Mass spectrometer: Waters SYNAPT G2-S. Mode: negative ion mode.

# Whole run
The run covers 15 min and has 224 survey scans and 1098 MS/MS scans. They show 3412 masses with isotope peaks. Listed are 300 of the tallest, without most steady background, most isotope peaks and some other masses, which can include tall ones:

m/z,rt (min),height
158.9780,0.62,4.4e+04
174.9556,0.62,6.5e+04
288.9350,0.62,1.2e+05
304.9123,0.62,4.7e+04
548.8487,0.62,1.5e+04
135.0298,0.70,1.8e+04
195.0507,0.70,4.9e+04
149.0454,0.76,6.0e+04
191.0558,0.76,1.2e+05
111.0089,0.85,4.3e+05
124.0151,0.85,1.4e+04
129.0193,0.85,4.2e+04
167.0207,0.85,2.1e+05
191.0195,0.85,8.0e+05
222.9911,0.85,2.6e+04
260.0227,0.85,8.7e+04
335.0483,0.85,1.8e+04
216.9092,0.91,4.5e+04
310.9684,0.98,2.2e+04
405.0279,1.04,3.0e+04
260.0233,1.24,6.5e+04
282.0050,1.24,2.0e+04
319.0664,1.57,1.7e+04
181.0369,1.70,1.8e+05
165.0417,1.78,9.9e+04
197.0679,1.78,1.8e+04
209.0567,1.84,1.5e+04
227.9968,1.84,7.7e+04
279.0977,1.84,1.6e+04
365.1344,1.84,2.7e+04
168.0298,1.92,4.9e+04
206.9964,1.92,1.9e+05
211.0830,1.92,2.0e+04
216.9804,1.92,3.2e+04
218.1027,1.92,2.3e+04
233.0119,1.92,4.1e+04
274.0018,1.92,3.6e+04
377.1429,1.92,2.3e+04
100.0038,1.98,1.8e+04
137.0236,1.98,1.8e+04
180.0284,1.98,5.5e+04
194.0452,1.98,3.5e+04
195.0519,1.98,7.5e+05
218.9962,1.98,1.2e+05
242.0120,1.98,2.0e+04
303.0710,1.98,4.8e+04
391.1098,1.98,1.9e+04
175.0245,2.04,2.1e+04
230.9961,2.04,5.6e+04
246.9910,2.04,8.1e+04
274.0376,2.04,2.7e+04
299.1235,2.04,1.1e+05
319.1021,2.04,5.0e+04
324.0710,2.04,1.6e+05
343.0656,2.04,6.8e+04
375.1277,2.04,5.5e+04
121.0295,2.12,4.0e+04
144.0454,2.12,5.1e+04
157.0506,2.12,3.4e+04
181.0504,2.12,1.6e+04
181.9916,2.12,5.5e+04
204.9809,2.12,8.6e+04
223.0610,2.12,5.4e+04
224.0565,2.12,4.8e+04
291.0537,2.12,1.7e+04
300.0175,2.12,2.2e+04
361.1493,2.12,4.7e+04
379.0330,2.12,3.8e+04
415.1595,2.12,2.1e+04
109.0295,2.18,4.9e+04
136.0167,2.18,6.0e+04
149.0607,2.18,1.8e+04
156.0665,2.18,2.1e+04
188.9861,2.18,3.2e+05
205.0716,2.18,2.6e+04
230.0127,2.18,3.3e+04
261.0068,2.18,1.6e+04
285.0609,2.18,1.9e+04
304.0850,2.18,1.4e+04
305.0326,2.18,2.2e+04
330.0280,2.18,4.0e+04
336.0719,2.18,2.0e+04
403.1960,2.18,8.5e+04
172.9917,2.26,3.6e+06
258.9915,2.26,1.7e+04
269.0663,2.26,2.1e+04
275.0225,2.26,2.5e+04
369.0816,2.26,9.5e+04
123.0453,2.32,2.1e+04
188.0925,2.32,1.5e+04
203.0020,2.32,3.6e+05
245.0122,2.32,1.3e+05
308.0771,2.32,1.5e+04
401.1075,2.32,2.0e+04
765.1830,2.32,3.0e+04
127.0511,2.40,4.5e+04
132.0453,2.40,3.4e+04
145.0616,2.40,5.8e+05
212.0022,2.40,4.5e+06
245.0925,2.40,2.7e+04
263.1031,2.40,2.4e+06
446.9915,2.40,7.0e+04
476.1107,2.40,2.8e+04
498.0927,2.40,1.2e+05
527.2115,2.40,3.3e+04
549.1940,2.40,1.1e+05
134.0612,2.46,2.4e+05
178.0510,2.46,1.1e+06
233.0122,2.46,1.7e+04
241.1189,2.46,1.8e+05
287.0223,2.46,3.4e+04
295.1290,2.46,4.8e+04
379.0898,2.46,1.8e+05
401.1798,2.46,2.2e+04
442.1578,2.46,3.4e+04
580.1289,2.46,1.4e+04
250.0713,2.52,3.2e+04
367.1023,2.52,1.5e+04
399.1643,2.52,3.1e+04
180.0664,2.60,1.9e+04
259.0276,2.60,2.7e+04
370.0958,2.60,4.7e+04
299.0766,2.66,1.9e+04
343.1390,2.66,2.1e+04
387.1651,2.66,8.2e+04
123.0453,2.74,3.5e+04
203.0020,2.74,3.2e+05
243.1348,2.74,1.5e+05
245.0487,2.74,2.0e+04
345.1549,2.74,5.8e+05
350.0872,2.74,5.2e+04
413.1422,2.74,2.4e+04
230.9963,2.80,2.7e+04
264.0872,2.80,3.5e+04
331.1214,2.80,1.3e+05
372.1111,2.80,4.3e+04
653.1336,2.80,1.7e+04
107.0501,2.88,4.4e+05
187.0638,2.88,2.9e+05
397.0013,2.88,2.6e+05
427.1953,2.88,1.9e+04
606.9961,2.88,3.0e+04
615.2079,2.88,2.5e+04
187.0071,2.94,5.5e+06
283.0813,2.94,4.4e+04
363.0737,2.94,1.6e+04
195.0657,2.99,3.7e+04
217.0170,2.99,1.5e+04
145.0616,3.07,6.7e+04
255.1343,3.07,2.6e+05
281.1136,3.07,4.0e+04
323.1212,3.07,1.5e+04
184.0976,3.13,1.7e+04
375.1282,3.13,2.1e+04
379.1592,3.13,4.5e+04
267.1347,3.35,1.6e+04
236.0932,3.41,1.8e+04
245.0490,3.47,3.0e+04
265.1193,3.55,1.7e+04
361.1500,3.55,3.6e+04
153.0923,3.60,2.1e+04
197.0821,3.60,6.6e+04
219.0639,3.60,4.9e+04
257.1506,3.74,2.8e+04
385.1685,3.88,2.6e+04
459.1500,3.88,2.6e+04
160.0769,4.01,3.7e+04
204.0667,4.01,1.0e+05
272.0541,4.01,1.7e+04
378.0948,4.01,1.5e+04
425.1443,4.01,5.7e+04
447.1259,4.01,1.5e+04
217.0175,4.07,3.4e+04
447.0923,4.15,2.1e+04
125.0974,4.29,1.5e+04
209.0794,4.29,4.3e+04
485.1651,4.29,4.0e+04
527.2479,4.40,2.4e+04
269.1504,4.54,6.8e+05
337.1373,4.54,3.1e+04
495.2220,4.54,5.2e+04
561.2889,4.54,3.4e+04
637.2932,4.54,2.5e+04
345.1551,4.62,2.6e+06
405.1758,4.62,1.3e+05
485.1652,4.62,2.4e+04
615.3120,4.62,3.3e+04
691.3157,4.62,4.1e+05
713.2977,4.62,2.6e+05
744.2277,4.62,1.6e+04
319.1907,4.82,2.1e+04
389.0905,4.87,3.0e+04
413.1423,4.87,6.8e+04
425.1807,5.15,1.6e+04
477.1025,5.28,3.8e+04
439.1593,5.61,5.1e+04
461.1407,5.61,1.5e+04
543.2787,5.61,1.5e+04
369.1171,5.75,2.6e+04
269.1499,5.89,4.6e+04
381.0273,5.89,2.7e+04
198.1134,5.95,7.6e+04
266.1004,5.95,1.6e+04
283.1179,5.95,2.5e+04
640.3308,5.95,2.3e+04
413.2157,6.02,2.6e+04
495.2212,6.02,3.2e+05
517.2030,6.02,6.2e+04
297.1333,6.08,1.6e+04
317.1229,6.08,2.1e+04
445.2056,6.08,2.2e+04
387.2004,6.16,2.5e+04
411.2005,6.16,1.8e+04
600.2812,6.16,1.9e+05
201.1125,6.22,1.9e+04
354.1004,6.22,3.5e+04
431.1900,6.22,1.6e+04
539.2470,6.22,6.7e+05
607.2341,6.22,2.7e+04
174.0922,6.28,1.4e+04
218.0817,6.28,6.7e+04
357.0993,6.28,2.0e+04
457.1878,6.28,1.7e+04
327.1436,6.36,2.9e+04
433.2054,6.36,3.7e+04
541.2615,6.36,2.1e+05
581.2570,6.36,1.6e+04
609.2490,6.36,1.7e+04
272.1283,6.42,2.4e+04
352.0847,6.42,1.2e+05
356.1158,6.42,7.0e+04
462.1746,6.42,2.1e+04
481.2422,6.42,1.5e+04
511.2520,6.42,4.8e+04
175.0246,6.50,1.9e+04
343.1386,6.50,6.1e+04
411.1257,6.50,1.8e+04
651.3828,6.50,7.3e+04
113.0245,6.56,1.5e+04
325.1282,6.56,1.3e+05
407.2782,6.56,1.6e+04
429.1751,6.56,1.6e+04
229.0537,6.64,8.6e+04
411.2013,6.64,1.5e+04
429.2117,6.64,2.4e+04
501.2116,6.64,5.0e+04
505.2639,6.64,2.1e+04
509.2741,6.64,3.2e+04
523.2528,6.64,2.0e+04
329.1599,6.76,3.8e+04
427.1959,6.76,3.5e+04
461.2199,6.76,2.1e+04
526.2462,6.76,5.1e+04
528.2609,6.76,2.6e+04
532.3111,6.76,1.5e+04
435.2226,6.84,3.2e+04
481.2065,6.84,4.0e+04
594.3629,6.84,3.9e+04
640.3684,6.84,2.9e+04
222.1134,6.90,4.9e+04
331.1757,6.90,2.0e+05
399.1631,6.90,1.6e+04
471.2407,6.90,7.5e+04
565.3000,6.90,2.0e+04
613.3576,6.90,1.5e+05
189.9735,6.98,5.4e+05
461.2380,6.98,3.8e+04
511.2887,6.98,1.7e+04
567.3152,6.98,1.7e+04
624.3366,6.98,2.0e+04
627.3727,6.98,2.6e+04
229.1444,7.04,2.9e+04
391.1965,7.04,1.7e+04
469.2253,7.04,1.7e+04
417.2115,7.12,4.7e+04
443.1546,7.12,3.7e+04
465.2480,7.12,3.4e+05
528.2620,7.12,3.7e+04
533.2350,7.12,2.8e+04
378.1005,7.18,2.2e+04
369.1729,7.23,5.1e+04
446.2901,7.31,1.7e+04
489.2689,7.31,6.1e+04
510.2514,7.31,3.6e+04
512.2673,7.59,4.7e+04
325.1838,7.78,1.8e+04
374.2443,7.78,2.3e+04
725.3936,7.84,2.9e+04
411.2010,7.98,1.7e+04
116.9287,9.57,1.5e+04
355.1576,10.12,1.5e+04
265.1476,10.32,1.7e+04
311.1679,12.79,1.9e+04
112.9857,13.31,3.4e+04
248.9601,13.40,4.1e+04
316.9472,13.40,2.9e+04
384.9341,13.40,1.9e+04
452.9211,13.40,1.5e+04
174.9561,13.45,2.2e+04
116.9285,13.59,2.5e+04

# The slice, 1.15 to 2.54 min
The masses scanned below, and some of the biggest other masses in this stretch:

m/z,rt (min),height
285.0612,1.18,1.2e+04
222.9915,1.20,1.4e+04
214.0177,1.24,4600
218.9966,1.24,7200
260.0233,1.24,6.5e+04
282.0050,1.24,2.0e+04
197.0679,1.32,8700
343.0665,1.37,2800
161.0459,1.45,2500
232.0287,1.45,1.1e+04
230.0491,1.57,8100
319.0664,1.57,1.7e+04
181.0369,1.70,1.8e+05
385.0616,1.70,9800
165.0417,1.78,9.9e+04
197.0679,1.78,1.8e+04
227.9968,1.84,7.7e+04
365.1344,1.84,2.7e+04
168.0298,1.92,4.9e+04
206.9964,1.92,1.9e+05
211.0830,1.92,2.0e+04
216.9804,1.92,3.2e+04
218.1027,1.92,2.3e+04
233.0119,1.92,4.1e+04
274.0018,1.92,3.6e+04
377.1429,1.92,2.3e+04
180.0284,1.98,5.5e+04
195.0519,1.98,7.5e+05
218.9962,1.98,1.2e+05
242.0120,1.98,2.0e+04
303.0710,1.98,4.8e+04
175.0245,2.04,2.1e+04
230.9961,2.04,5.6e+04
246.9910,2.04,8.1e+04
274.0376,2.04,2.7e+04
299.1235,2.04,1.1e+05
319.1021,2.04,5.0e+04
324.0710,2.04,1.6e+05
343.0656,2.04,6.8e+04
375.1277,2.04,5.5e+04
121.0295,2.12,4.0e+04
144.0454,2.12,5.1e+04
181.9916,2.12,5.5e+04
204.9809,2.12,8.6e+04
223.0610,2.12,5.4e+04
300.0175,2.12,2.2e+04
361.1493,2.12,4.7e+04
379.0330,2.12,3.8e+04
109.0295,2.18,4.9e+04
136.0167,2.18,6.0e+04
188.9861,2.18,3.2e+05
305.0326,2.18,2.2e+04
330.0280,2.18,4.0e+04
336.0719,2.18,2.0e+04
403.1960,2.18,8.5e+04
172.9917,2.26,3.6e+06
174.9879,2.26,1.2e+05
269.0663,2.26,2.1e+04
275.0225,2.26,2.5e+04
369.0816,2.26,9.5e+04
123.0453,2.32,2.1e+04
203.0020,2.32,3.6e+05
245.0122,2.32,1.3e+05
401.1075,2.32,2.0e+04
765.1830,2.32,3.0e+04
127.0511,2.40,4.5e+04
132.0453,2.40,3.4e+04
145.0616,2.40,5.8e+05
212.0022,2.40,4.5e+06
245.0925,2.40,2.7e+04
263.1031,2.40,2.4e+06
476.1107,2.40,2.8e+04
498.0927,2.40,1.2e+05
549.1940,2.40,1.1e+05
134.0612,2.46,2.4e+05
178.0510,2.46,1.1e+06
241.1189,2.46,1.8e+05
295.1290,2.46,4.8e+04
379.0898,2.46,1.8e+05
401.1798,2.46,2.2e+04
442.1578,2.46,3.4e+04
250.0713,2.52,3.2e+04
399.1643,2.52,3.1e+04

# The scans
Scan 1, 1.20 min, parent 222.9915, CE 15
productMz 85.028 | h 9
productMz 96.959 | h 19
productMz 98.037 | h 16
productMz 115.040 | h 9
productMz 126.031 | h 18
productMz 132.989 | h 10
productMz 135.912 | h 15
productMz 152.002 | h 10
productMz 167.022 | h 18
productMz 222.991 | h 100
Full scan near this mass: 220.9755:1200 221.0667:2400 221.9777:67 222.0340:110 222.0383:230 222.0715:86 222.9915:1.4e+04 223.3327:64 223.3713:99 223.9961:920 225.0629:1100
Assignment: Tentative composition C6H7O7S-. A better scan would help confirm this.

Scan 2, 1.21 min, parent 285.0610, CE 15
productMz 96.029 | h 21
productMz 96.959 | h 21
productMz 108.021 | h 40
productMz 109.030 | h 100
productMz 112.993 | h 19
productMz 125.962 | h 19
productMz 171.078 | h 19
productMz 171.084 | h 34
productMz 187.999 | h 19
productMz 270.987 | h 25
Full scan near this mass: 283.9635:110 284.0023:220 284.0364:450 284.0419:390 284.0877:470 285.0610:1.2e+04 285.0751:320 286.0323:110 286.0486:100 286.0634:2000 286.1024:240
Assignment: Tentative composition C12H13O8-. A better scan would help confirm this. Much of the strong signal is not assigned to this ion.

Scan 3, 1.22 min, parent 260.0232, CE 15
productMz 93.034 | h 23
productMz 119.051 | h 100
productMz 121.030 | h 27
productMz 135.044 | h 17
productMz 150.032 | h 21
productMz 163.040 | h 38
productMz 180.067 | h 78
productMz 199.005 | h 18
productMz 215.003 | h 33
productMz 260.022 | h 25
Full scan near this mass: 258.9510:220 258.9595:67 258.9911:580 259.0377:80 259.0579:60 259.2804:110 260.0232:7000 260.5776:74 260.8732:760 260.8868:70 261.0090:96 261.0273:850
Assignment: The ion is C9H10NO6S-. (p = 1.00). Class: Carboxylic acids and derivatives.
Fragment ions:
- 93.034 = C6H5O-
- 119.051 = C8H7O-
- 121.030 = C7H5O2-
- 135.044 = C8H7O2-
- 163.040 = C9H7O3- (loss of H3NO3S)
- 180.067 = C9H10NO3- (loss of SO3)
- 215.003 = C8H7O5S- (loss of CH3NO)
- 260.022 = C9H10NO6S- precursor

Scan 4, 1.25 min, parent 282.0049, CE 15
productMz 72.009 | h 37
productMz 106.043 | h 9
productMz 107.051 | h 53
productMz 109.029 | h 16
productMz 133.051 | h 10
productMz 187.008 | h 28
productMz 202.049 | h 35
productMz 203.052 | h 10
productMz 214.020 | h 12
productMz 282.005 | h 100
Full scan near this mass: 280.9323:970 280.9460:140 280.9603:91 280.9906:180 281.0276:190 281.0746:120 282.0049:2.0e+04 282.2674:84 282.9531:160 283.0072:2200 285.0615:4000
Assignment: Comes out with scan 3, and together they fit one molecule, C8H9NO4S, as [M+HCOO]- there and [M-H+HCOONa]- here. From this scan alone: [M+Na-2H]- of C9H11NO6S; best candidate, uncertain: tyrosine O-sulfate, NC(Cc1ccc(OS(=O)(=O)O)cc1)C(=O)O. (p = 0.70). Class: Carboxylic acids and derivatives. This ion alone may not settle the call.
Fragment ions:
- 72.009 = C2H2NO2-
- 107.051 = C7H7O-
- 109.029 = C6H5O2-
- 187.008 = C7H7O4S- (loss of C2H2NNaO2)
- 202.049 = C9H9NNaO3- (loss of SO3)
- 214.020 = C8H8NO4S- (loss of CHNaO2)
- 282.005 = C9H9NNaO6S- precursor

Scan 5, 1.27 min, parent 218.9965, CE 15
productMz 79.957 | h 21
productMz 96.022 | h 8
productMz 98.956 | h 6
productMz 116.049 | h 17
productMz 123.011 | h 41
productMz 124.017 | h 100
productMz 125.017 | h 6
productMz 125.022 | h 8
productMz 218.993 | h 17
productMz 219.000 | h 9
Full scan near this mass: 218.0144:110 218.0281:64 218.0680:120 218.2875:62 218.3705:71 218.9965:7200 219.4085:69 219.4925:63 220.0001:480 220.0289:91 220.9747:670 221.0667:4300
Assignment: Likely formula C7H8O6S ([M-H]-, ion C7H7O6S-). (p = 0.95). Class: Organic sulfuric acids and derivatives.
Chance of each structure for C7H8O6S [M-H]-:
- Methylpyrogallol sulfate 1, COc1cccc(O)c1OS(=O)(=O)O, p=9%
- Methylpyrogallol sulfate 2, COc1cccc(OS(=O)(=O)O)c1O, p=7%
- 2-methylpyrogallol sulfate, COc1c(O)cccc1OS(=O)(=O)O, p=4%
- other, p=80%

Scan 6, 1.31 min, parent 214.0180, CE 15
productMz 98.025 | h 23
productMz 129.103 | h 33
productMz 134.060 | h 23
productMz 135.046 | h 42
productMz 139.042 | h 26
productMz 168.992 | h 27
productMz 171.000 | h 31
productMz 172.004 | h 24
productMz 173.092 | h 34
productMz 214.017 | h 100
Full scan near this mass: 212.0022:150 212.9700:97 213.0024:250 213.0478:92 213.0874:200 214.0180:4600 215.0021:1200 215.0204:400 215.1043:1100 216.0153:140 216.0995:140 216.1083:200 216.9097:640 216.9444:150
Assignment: Appears at about the same time as scan 3, and the two masses fit one molecule, C8H9NO4S, as [M+HCOO]- there and [M-H]- here. [M-H]- of C8H9NO4S, probably 4-acetamidobenzenesulfonic acid, CC(=O)Nc1ccc(S(=O)(=O)O)cc1.

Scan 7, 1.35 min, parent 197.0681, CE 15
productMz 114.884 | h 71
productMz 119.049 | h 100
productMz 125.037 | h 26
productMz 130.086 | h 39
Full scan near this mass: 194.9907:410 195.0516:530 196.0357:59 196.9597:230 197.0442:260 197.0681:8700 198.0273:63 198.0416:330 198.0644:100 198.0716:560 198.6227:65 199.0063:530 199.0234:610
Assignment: The ion is C7H9N4O3-. May be an in-source fragment. (p = 0.95).
Fragment ions:
- 125.037 = C5H5N2O2- (loss of C2H4N2O)

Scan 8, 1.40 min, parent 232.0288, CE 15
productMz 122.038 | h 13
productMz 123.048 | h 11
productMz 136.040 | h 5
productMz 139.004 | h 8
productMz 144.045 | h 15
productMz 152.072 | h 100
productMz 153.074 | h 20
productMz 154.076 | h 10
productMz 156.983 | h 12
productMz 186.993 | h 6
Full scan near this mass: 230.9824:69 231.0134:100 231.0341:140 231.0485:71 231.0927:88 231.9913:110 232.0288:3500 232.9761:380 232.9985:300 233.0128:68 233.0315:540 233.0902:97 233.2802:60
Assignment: Likely formula C8H11NO5S ([M-H]-, ion C8H10NO5S-). (p = 0.94). Class: Organic sulfuric acids and derivatives.
Fragment ions:
- 136.040 = C7H6NO2- (loss of CH4O3S)
- 152.072 = C8H10NO2- (loss of SO3)
Chance of each structure for C8H11NO5S [M-H]-:
- dopamine 3-O-sulfate, NCCc1ccc(O)c(OS(=O)(=O)O)c1, p=10%
- dopamine 4-O-sulfate, NCCc1ccc(OS(=O)(=O)O)c(O)c1, p=9%
- other, p=81%

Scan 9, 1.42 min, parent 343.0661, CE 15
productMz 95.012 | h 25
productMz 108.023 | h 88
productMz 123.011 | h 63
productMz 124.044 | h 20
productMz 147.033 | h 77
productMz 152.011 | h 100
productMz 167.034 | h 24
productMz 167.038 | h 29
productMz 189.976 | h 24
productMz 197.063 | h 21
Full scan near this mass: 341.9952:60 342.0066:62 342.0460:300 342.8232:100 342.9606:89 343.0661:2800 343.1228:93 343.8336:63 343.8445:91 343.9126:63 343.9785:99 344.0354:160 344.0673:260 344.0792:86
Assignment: Tentative composition C14H15O10-. A better scan would help confirm this. Much of the strong signal is not assigned to this ion.

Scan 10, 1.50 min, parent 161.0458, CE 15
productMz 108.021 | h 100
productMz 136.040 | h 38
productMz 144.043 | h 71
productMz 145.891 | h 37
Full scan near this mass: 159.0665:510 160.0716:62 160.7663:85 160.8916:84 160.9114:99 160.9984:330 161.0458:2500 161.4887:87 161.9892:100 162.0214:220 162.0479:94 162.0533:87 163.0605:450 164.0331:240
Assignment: Tentative composition C6H9O5-. (p = 0.60)

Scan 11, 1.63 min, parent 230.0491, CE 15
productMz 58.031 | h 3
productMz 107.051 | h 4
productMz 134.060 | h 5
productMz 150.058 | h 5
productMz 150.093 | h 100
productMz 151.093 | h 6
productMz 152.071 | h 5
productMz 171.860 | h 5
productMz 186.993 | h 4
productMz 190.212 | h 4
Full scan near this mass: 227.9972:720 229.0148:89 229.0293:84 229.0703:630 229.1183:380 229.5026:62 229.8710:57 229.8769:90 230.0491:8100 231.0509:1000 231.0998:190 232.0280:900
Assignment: Likely formula C9H13NO4S ([M-H]-, ion C9H12NO4S-). (p = 0.87). Class: Organic sulfuric acids and derivatives.
Fragment ions:
- 150.058 = C8H8NO2- (loss of CH4O2S)
- 150.093 = C9H12NO- (loss of SO3)
- 152.071 = C8H10NO2- (loss of CH2O2S)
Chance of each structure for C9H13NO4S [M-H]-:
- CN(C)Cc1cccc(OS(=O)(=O)O)c1 (in silico), p=13%
- other, p=87%

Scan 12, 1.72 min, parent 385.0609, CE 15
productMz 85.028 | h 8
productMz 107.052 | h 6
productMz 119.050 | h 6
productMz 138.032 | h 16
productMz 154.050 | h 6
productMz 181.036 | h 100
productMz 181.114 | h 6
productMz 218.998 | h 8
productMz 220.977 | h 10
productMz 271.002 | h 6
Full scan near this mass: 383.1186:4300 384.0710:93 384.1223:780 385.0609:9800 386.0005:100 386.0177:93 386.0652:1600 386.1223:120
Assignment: The ion is C12H10N8NaO6-. This ion alone may not settle the call.

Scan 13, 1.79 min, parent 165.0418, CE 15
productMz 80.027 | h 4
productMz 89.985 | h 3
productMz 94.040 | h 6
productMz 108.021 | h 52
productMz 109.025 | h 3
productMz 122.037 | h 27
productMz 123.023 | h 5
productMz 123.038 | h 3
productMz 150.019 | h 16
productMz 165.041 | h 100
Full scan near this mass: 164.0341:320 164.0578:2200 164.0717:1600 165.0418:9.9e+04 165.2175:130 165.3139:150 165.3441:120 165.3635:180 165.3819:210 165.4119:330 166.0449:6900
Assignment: Likely formula C6H6N4O2 ([M-H]-, ion C6H5N4O2-). (p = 0.96).
Fragment ions:
- 94.040 = C4H4N3- (loss of C2HNO2)
- 108.021 = C4H2N3O- (loss of C2H3NO)
- 122.037 = C5H4N3O- (loss of HNCO)
- 165.041 = C6H5N4O2- precursor
Chance of each structure for C6H6N4O2 [M-H]-:
- 1-Methylxanthine, Cn1c(=O)[nH]c2nc[nH]c2c1=O, p=27%
- 3-imino-5-methylpyrrolo[3,4-c]pyrazole-4,6-diol, Cn1c(O)c2c(c1O)C(=N)N=N2, p=11%
- 1-methyl-7,9-dihydropurine-6,8-dione, Cn1cnc2[nH]c(=O)[nH]c2c1=O, p=6%
- 3-methyl-7,9-dihydropurine-6,8-dione, Cn1cnc(=O)c2[nH]c(=O)[nH]c21, p=5%
- 3-Methylxanthine, Cn1c(=O)[nH]c(=O)c2[nH]cnc21, p=5%
- other, p=46%

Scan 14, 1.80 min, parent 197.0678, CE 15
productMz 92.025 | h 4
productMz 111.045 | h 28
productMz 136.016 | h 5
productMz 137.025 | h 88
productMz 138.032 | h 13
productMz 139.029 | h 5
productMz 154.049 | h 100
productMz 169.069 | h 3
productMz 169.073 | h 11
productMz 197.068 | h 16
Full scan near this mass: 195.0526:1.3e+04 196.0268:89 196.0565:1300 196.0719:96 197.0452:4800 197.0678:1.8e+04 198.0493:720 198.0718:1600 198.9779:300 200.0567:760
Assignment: The ion is C7H9N4O3-. (p = 0.99). Class: Diazines.
Fragment ions:
- 138.032 = C5H4N3O2- (loss of C2H5NO)
- 169.073 = C6H9N4O2- (loss of CO)
- 197.068 = C7H9N4O3- precursor

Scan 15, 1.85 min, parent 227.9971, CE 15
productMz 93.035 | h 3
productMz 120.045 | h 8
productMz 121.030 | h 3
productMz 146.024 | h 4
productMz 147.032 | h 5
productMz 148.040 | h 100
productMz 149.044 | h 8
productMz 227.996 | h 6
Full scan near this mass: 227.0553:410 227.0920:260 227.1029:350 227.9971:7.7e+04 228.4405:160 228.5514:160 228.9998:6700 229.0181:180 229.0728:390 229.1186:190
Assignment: Likely formula C8H7NO5S ([M-H]-, ion C8H6NO5S-). (p = 0.98).
Fragment ions:
- 120.045 = C7H6NO-
- 148.040 = C8H6NO2- (loss of SO3)
- 227.996 = C8H6NO5S- precursor
Chance of each structure for C8H7NO5S [M-H]-:
- (2-oxo-1,3-dihydroindol-5-yl) hydrogen sulfate, O=C1Cc2cc(OS(=O)(=O)O)ccc2N1, p=22%
- (5-hydroxy-1H-indol-6-yl) hydrogen sulfate, O=S(=O)(O)Oc1cc2[nH]ccc2cc1O, p=7%
- O=C1Cc2ccc(OS(=O)(=O)O)cc2N1 (in silico), p=4%
- other, p=67%

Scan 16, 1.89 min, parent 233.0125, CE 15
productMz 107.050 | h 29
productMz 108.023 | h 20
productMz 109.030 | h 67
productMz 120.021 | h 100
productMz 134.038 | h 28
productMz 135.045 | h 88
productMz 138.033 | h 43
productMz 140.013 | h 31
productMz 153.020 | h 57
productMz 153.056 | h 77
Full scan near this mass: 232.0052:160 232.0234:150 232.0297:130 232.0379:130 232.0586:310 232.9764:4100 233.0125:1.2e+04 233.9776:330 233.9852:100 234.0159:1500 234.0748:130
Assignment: Tentative composition C8H9O6S-. (p = 0.81).
Fragment ions:
- 107.050 = C7H7O-
- 109.030 = C6H5O2-
- 135.045 = C8H7O2- (loss of H2O4S)
- 153.020 = C7H5O4- (loss of CH4O2S)
- 153.056 = C8H9O3- (loss of SO3)
Chance of each structure for C8H10O6S [M-H]-:
- Hydroxytyrosol 3'-sulfate, O=S(=O)(O)Oc1cc(CCO)ccc1O, p=14%
- vanillyl alcohol 4-sulfate, COc1cc(CO)ccc1OS(=O)(=O)O, p=9%
- 2-(3,5-Dihydroxyphenyl)ethanol sulfate, O=S(=O)(O)Oc1cc(O)cc(CCO)c1, p=6%
- other, p=71%

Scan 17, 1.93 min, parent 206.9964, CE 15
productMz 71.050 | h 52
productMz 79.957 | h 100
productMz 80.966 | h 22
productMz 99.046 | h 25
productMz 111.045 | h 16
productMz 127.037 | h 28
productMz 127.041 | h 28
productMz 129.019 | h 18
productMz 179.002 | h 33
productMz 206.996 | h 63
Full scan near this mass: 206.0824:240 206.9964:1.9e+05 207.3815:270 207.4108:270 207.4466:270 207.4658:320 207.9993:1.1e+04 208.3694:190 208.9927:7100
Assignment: Likely formula C6H8O6S ([M-H]-, ion C6H7O6S-). (p = 0.85).
Fragment ions:
- 71.050 = C4H7O-
- 80.966 = HO3S-
- 99.046 = C5H7O2-
- 111.045 = C6H7O2- (loss of O4S)
- 127.041 = C6H7O3- (loss of SO3)
- 129.019 = C5H5O4- (loss of CH2O2S)
- 179.002 = C5H7O5S- (loss of CO)
- 206.996 = C6H7O6S- precursor
Chance of each structure for C6H8O6S [M-H]-:
- furaneol sulfate, CC1=C(OS(=O)(=O)O)C(=O)C(C)O1, p=20%
- 4.5-Dimethyl-3-hydroxy-2,5-dihydrofuran-2-one sulfate, CC1=C(OS(=O)(=O)O)C(=O)OC1C, p=8%
- other, p=72%

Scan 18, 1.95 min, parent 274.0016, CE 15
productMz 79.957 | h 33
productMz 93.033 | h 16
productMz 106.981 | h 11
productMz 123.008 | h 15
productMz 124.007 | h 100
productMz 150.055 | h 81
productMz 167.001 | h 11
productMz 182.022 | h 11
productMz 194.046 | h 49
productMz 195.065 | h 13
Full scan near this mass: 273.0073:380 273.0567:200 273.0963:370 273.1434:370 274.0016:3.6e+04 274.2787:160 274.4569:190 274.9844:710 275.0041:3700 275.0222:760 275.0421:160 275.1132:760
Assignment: The ion is C9H8NO7S-. (p = 0.97).
Fragment ions:
- 106.981 = C2H3O3S-
- 150.055 = C8H8NO2-
- 194.046 = C9H8NO4- (loss of SO3)

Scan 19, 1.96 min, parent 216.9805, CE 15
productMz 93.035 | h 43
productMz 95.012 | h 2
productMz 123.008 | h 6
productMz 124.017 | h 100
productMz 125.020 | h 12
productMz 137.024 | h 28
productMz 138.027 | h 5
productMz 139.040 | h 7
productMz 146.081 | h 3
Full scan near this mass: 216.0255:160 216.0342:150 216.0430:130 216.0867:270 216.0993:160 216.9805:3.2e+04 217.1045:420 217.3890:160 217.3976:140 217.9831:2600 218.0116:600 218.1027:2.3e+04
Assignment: Likely formula C7H6O6S ([M-H]-, ion C7H5O6S-). (p = 0.95). Class: Organic sulfuric acids and derivatives.
Fragment ions:
- 93.035 = C6H5O-
- 137.024 = C7H5O3- (loss of SO3)

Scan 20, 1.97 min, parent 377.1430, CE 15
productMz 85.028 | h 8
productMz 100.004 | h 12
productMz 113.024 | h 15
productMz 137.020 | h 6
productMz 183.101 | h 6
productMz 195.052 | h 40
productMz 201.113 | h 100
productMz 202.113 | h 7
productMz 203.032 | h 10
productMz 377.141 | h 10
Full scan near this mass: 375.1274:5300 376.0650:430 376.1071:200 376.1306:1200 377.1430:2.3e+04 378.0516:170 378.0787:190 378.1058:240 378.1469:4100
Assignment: Likely formula C16H26O10 ([M-H]-, ion C16H25O10-). A better scan would help confirm this. (p = 0.71).
Fragment ions:
- 113.024 = C5H5O3-
- 183.101 = C10H15O3-
- 195.052 = C6H11O7-
- 201.113 = C10H17O4-

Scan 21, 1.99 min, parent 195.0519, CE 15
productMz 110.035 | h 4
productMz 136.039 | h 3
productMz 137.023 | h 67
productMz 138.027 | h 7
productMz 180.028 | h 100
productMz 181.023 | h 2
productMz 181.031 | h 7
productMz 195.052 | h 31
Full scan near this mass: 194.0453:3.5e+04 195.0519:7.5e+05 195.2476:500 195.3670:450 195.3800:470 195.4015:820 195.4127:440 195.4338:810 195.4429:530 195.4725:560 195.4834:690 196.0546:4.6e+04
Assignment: The ion is C7H7N4O3-. (p = 0.99)

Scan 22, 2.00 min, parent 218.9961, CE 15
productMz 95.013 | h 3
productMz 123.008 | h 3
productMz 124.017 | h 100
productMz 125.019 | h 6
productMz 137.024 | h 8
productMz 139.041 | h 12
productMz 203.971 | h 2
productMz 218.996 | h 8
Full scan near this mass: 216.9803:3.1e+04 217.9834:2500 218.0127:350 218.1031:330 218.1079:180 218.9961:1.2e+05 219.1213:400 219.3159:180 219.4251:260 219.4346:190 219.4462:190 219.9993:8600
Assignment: Likely formula C7H8O6S ([M-H]-, ion C7H7O6S-). (p = 0.99). Class: Organic sulfuric acids and derivatives.
Fragment ions:
- 137.024 = C7H5O3- (loss of H2O3S)
- 139.041 = C7H7O3- (loss of SO3)
- 218.996 = C7H7O6S- precursor

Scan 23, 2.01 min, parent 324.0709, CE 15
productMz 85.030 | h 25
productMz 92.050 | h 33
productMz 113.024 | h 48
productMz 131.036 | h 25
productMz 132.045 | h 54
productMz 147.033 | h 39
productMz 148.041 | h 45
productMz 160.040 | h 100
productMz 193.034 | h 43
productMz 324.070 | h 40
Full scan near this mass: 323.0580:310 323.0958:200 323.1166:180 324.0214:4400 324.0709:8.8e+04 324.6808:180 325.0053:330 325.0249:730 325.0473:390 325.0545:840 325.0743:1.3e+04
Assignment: Likely formula C14H15NO8 ([M-H]-, ion C14H14NO8-). (p = 0.97).
Fragment ions:
- 85.030 = C4H5O2-
- 92.050 = C6H6N-
- 113.024 = C5H5O3-
- 131.036 = C5H7O4-
- 132.045 = C8H6NO-
- 148.041 = C8H6NO2-
- 160.040 = C9H6NO2-
- 193.034 = C6H9O7-
- 324.070 = C14H14NO8- precursor

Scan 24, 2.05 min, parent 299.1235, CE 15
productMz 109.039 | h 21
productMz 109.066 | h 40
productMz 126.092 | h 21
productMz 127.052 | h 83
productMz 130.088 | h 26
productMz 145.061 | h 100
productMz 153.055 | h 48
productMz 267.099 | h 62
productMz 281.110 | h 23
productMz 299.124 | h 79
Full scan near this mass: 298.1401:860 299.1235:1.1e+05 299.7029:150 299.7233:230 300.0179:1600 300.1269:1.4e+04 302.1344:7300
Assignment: The ion is C13H19N2O6-. (p = 0.96). Class: Carboxylic acids and derivatives.
Fragment ions:
- 109.066 = C7H9O-
- 126.092 = C7H12NO-
- 127.052 = C5H7N2O2-
- 130.088 = C6H12NO2-
- 145.061 = C5H9N2O3-
- 153.055 = C8H9O3-
- 267.099 = C12H15N2O5- (loss of CH4O)
- 299.124 = C13H19N2O6- precursor

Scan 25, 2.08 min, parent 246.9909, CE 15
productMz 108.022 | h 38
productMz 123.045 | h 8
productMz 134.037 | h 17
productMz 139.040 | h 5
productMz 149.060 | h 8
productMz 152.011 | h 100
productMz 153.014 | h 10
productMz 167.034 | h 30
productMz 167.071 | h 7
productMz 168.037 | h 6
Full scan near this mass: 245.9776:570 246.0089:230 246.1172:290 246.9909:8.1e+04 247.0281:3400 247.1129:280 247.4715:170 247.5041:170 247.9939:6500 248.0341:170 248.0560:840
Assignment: Likely formula C8H8O7S ([M-H]-, ion C8H7O7S-). (p = 0.98). Class: Benzene and substituted derivatives.
Fragment ions:
- 123.045 = C7H7O2-
- 139.040 = C7H7O3-
- 167.034 = C8H7O4- (loss of SO3)
Chance of each structure for C8H8O7S [M-H]-:
- vanillic acid sulfateacid lactone, COc1cc(C(=O)O)ccc1OS(=O)(=O)O, p=17%
- 4-methoxy-3-(sulfooxy)benzoic acid, COc1ccc(C(=O)O)cc1OS(=O)(=O)O, p=5%
- other, p=78%

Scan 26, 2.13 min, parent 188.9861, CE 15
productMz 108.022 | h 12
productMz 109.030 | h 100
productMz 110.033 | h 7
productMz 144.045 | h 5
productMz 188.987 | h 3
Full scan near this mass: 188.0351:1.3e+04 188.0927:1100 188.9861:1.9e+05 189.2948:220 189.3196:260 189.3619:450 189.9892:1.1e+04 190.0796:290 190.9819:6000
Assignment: Likely formula C6H6O5S ([M-H]-, ion C6H5O5S-). (p = 0.88).
Fragment ions:
- 109.030 = C6H5O2- (loss of SO3)
- 188.987 = C6H5O5S- precursor
Chance of each structure for C6H6O5S [M-H]-:
- Quinol sulfate, O=S(=O)(O)Oc1ccc(O)cc1, p=19%
- Dobesilic acid, O=S(=O)(O)c1cc(O)ccc1O, p=9%
- resorcinol sulfate, O=S(=O)(O)Oc1cccc(O)c1, p=6%
- other, p=66%

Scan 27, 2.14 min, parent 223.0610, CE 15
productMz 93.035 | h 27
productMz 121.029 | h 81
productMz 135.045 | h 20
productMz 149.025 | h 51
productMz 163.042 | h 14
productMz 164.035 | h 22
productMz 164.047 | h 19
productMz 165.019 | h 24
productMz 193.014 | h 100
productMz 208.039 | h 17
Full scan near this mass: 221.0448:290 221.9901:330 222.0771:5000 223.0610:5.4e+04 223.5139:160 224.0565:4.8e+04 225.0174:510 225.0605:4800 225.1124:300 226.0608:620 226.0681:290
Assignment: The ion is C11H11O5-. (p = 1.00).
Fragment ions:
- 93.035 = C6H5O-
- 121.029 = C7H5O2-
- 135.045 = C8H7O2- (loss of C3H4O3)
- 149.025 = C8H5O3- (loss of C3H6O2)
- 165.019 = C8H5O4- (loss of C3H6O)
- 193.014 = C9H5O5- (loss of C2H6)

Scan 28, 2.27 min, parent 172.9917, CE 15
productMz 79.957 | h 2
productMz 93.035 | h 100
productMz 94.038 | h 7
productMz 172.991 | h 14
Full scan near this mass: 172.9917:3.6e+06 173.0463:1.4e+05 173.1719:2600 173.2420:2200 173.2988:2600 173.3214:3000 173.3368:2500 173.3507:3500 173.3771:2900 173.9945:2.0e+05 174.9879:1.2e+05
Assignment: Best structure, with high confidence: Phenylsulfate, O=S(=O)(O)Oc1ccccc1 (C6H6O4S, [M-H]-). (p = 0.94). Class: Organic sulfuric acids and derivatives.
Fragment ions:
- 93.035 = C6H5O- from *Oc1ccccc1
- 172.991 = C6H5O4S- precursor
Chance of each structure for C6H6O4S [M-H]-:
- Phenylsulfate, O=S(=O)(O)Oc1ccccc1, p=94%
- other, p=6%

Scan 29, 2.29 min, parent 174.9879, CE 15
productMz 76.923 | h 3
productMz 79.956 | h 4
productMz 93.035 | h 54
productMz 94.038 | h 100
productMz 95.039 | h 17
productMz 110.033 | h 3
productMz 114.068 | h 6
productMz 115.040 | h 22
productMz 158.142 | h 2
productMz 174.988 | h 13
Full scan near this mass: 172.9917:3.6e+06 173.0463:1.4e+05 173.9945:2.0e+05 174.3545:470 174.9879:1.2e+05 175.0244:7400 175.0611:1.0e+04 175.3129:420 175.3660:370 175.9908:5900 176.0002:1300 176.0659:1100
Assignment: Tentative composition C6H5O4S-. The selected precursor is its M+2 isotope peak.

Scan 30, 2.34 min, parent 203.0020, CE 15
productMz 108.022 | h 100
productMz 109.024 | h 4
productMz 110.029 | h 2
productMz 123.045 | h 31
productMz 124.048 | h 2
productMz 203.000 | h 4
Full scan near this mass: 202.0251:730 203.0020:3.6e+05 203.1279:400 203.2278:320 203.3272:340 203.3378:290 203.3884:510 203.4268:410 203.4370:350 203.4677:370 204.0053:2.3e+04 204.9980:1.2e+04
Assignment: The ion is C7H7O5S-. (p = 1.00). Class: Organic sulfuric acids and derivatives.
Fragment ions:
- 123.045 = C7H7O2- (loss of SO3)
- 203.000 = C7H7O5S- precursor

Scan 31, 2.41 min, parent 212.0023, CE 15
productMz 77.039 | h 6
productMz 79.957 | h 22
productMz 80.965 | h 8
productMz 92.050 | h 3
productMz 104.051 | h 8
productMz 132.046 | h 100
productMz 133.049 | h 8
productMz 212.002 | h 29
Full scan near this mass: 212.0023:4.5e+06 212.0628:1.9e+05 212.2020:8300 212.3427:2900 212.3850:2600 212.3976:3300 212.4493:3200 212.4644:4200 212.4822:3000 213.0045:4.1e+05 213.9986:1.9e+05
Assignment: [M-H]- of Indoxyl sulfate (C8H7NO4S); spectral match. O=S(=O)(O)Oc1c[nH]c2ccccc12. Compound class: Organic acids and derivatives > Organic sulfuric acids and derivatives.
Fragment ions:
- 77.039 = C6H5-
- 80.965 = HO3S-
- 104.051 = C7H6N-
- 132.046 = C8H6NO- from *Oc1c[nH]c2ccccc12
- 212.002 = C8H6NO4S- precursor

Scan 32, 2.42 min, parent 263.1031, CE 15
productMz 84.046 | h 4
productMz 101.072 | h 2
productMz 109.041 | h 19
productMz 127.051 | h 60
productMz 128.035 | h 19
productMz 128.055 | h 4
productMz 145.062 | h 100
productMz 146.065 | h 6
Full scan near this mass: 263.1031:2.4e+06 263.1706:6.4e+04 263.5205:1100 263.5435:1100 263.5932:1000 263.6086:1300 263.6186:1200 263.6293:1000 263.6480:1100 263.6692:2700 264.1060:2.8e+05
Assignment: [M-H]-, C13H16N2O4, N=C(O)CCC(N=C(O)Cc1ccccc1)C(=O)O, Phenylacetylglutamine [level 2]. Class: Organic acids and derivatives > Carboxylic acids and derivatives.
Fragment ions:
- 84.046 = C4H6NO-
- 101.072 = C4H9N2O-
- 109.041 = C5H5N2O-
- 127.051 = C5H7N2O2-
- 128.035 = C5H6NO3- from *C(CCC(=N)O)C(=O)O
- 145.062 = C5H9N2O3-

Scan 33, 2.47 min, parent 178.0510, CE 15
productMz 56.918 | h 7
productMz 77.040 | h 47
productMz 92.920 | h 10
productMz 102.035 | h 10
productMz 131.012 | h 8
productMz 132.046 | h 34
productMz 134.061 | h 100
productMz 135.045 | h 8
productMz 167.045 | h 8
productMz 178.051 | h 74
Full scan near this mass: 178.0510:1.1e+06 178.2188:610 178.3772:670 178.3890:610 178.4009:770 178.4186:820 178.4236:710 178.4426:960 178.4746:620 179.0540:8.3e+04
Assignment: The ion is C9H8NO3-. (p = 1.00).
Fragment ions:
- 77.040 = C6H5-
- 102.035 = C7H4N- (loss of C2H4O3)
- 132.046 = C8H6NO- (loss of CH2O2)
- 134.061 = C8H8NO- (loss of CO2)
- 135.045 = C8H7O2- (loss of HNCO)
- 178.051 = C9H8NO3- precursor

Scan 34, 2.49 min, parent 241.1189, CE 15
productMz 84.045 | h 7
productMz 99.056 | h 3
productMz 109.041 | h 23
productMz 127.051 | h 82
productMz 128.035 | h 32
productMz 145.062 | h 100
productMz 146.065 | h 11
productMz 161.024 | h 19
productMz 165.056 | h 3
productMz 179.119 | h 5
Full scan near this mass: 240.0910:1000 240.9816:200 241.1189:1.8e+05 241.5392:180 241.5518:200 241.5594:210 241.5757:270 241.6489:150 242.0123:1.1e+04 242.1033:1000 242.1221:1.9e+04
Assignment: Likely formula C11H18N2O4 ([M-H]-, ion C11H17N2O4-). (p = 0.97). Class: Carboxylic acids and derivatives.
Fragment ions:
- 84.045 = C4H6NO-
- 109.041 = C5H5N2O-
- 127.051 = C5H7N2O2-
- 128.035 = C5H6NO3-
- 145.062 = C5H9N2O3- (loss of C6H8O)
- 179.119 = C10H15N2O- (loss of CH2O3)
Chance of each structure for C11H18N2O4 [M-H]-:
- CCC=CCC(=O)NC(CCC(N)=O)C(=O)O (in silico), p=12%
- other, p=88%

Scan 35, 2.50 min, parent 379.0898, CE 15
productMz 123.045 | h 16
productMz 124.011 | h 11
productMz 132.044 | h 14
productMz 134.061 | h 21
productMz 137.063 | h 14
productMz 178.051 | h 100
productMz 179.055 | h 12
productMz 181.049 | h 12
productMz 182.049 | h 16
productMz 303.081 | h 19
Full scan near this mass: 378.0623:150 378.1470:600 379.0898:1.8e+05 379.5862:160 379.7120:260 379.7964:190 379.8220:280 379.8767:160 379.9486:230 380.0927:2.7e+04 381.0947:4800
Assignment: Likely formula C18H15F3N2O4 ([M-H]-, ion C18H14F3N2O4-). (p = 0.92). Class: Benzene and substituted derivatives. A better scan would help confirm this.
Fragment ions:
- 123.045 = C7H7O2-
- 181.049 = C7H8F3O2-
- 303.081 = C15H12FN2O4- (loss of C3H2F2)

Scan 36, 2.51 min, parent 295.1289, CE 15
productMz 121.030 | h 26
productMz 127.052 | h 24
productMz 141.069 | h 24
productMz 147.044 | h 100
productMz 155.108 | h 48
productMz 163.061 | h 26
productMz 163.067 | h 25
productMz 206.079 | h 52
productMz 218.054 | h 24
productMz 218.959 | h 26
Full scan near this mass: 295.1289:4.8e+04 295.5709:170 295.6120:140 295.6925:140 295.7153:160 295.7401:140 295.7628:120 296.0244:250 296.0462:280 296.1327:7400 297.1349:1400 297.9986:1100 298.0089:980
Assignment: The ion is C14H19N2O5-. A better scan would help confirm this.

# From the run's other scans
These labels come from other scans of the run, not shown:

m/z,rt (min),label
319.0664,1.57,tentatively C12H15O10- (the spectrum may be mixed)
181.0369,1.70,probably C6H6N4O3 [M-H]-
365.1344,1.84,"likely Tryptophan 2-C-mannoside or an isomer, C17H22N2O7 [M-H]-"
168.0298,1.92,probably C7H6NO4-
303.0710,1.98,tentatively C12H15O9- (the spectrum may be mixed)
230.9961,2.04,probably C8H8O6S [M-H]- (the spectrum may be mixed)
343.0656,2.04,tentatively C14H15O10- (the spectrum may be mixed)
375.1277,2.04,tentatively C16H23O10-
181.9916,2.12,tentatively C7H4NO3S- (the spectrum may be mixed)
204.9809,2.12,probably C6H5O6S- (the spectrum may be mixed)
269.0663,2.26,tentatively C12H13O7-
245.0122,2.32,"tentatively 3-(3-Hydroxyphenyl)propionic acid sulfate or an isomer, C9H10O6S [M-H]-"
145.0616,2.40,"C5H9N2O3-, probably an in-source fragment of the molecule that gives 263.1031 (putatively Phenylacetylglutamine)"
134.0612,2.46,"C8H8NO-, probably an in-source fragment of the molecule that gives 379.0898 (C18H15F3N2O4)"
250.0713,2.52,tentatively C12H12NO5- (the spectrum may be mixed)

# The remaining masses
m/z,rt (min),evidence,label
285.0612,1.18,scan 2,tentatively C12H13O8- (the spectrum may be mixed)
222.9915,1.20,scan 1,tentatively C6H7O7S-
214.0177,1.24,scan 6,"likely 4-acetamidobenzenesulfonic acid, C8H9NO4S [M-H]-"
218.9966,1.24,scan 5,probably C7H8O6S [M-H]-
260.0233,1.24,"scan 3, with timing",probably [M+HCOO]- of the molecule that gives 214.0177 (likely 4-acetamidobenzenesulfonic acid)
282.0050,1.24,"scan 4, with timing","tentatively tyrosine O-sulfate, C9H11NO6S [M+Na-2H]-, though it may just be [M-H+HCOONa]- of the molecule that gives 214.0177 (likely 4-acetamidobenzenesulfonic acid)"
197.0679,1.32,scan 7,probably C7H9N4O3-
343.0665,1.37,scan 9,tentatively C14H15O10- (the spectrum may be mixed)
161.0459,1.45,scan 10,tentatively C6H9O5-
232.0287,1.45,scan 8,probably C8H11NO5S [M-H]-
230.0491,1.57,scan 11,probably C9H13NO4S [M-H]-
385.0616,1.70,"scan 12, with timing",probably [2M+Na-2H]- of the molecule that gives 181.0369 (C6H6N4O3)
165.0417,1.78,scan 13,probably C6H6N4O2 [M-H]-
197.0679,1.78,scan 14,C7H9N4O3-
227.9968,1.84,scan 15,probably C8H7NO5S [M-H]-
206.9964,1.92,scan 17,probably C6H8O6S [M-H]-
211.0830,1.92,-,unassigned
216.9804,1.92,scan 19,probably C7H6O6S [M-H]-
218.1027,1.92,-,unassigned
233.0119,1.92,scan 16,tentatively C8H9O6S-
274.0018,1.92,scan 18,C9H8NO7S-
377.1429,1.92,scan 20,probably C16H26O10 [M-H]-
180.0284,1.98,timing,probably an in-source fragment of the molecule that gives 195.0519 (C7H7N4O3-)
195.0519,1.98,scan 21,C7H7N4O3-
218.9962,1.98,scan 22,probably C7H8O6S [M-H]-
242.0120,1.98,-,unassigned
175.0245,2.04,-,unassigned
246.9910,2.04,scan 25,probably C8H8O7S [M-H]-
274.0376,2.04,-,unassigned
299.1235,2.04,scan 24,C13H19N2O6-
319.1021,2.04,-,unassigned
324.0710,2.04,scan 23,probably C14H15NO8 [M-H]-
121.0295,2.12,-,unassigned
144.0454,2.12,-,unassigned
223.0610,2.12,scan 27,C11H11O5-
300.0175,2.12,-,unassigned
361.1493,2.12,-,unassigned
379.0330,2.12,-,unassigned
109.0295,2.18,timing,probably an in-source fragment of the molecule that gives 188.9861 (C6H6O5S)
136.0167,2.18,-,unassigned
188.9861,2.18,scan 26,probably C6H6O5S [M-H]-
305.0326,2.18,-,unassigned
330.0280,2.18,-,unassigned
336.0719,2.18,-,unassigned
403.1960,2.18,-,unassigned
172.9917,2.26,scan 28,"Phenylsulfate, C6H6O4S [M-H]-"
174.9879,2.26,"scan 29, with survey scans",probably an isotope peak of 172.9917
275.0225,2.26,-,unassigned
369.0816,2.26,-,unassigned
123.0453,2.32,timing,probably an in-source fragment of the molecule that gives 203.0020 (C7H7O5S-)
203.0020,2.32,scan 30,C7H7O5S-
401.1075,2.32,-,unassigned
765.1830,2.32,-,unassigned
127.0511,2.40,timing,probably an in-source fragment of the molecule that gives 263.1031 (putatively Phenylacetylglutamine)
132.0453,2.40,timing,probably an in-source fragment of the molecule that gives 212.0022 (putatively Indoxyl sulfate)
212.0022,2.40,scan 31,"putatively Indoxyl sulfate, C8H7NO4S [M-H]-"
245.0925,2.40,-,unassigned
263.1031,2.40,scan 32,"putatively Phenylacetylglutamine, C13H16N2O4 [M-H]-"
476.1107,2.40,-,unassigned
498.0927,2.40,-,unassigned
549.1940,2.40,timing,probably [2M+Na-2H]- of the molecule that gives 263.1031 (putatively Phenylacetylglutamine)
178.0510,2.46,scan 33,C9H8NO3-
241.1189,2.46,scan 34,probably C11H18N2O4 [M-H]-
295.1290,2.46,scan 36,probably C14H19N2O5-
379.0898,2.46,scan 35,probably C18H15F3N2O4 [M-H]-
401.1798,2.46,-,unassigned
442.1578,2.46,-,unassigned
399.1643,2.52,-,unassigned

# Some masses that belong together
- At 1.24 min, 2 masses probably come from one molecule, likely 4-acetamidobenzenesulfonic acid (C8H9NO4S): 214.0177 [M-H]- and 260.0233 [M+HCOO]-.
- At 1.70 min, 2 masses probably come from one molecule, C6H6N4O3: 181.0369 [M-H]- and 385.0616 [2M+Na-2H]-.
- At 2.18 min, 2 masses probably come from one molecule, C6H6O5S: 188.9861 [M-H]- and 109.0295 fragment.
- At 2.40 min, 2 masses probably come from one molecule, putatively Indoxyl sulfate (C8H7NO4S): 212.0022 [M-H]- and 132.0453 fragment.
- At 2.40 min, 4 masses probably come from one molecule, putatively Phenylacetylglutamine (C13H16N2O4): 263.1031 [M-H]-, 549.1940 [2M+Na-2H]-, 127.0511 fragment and 145.0616 fragment.
- At 2.46 min, 2 masses probably come from one molecule, C18H15F3N2O4: 379.0898 [M-H]- and 134.0612 fragment.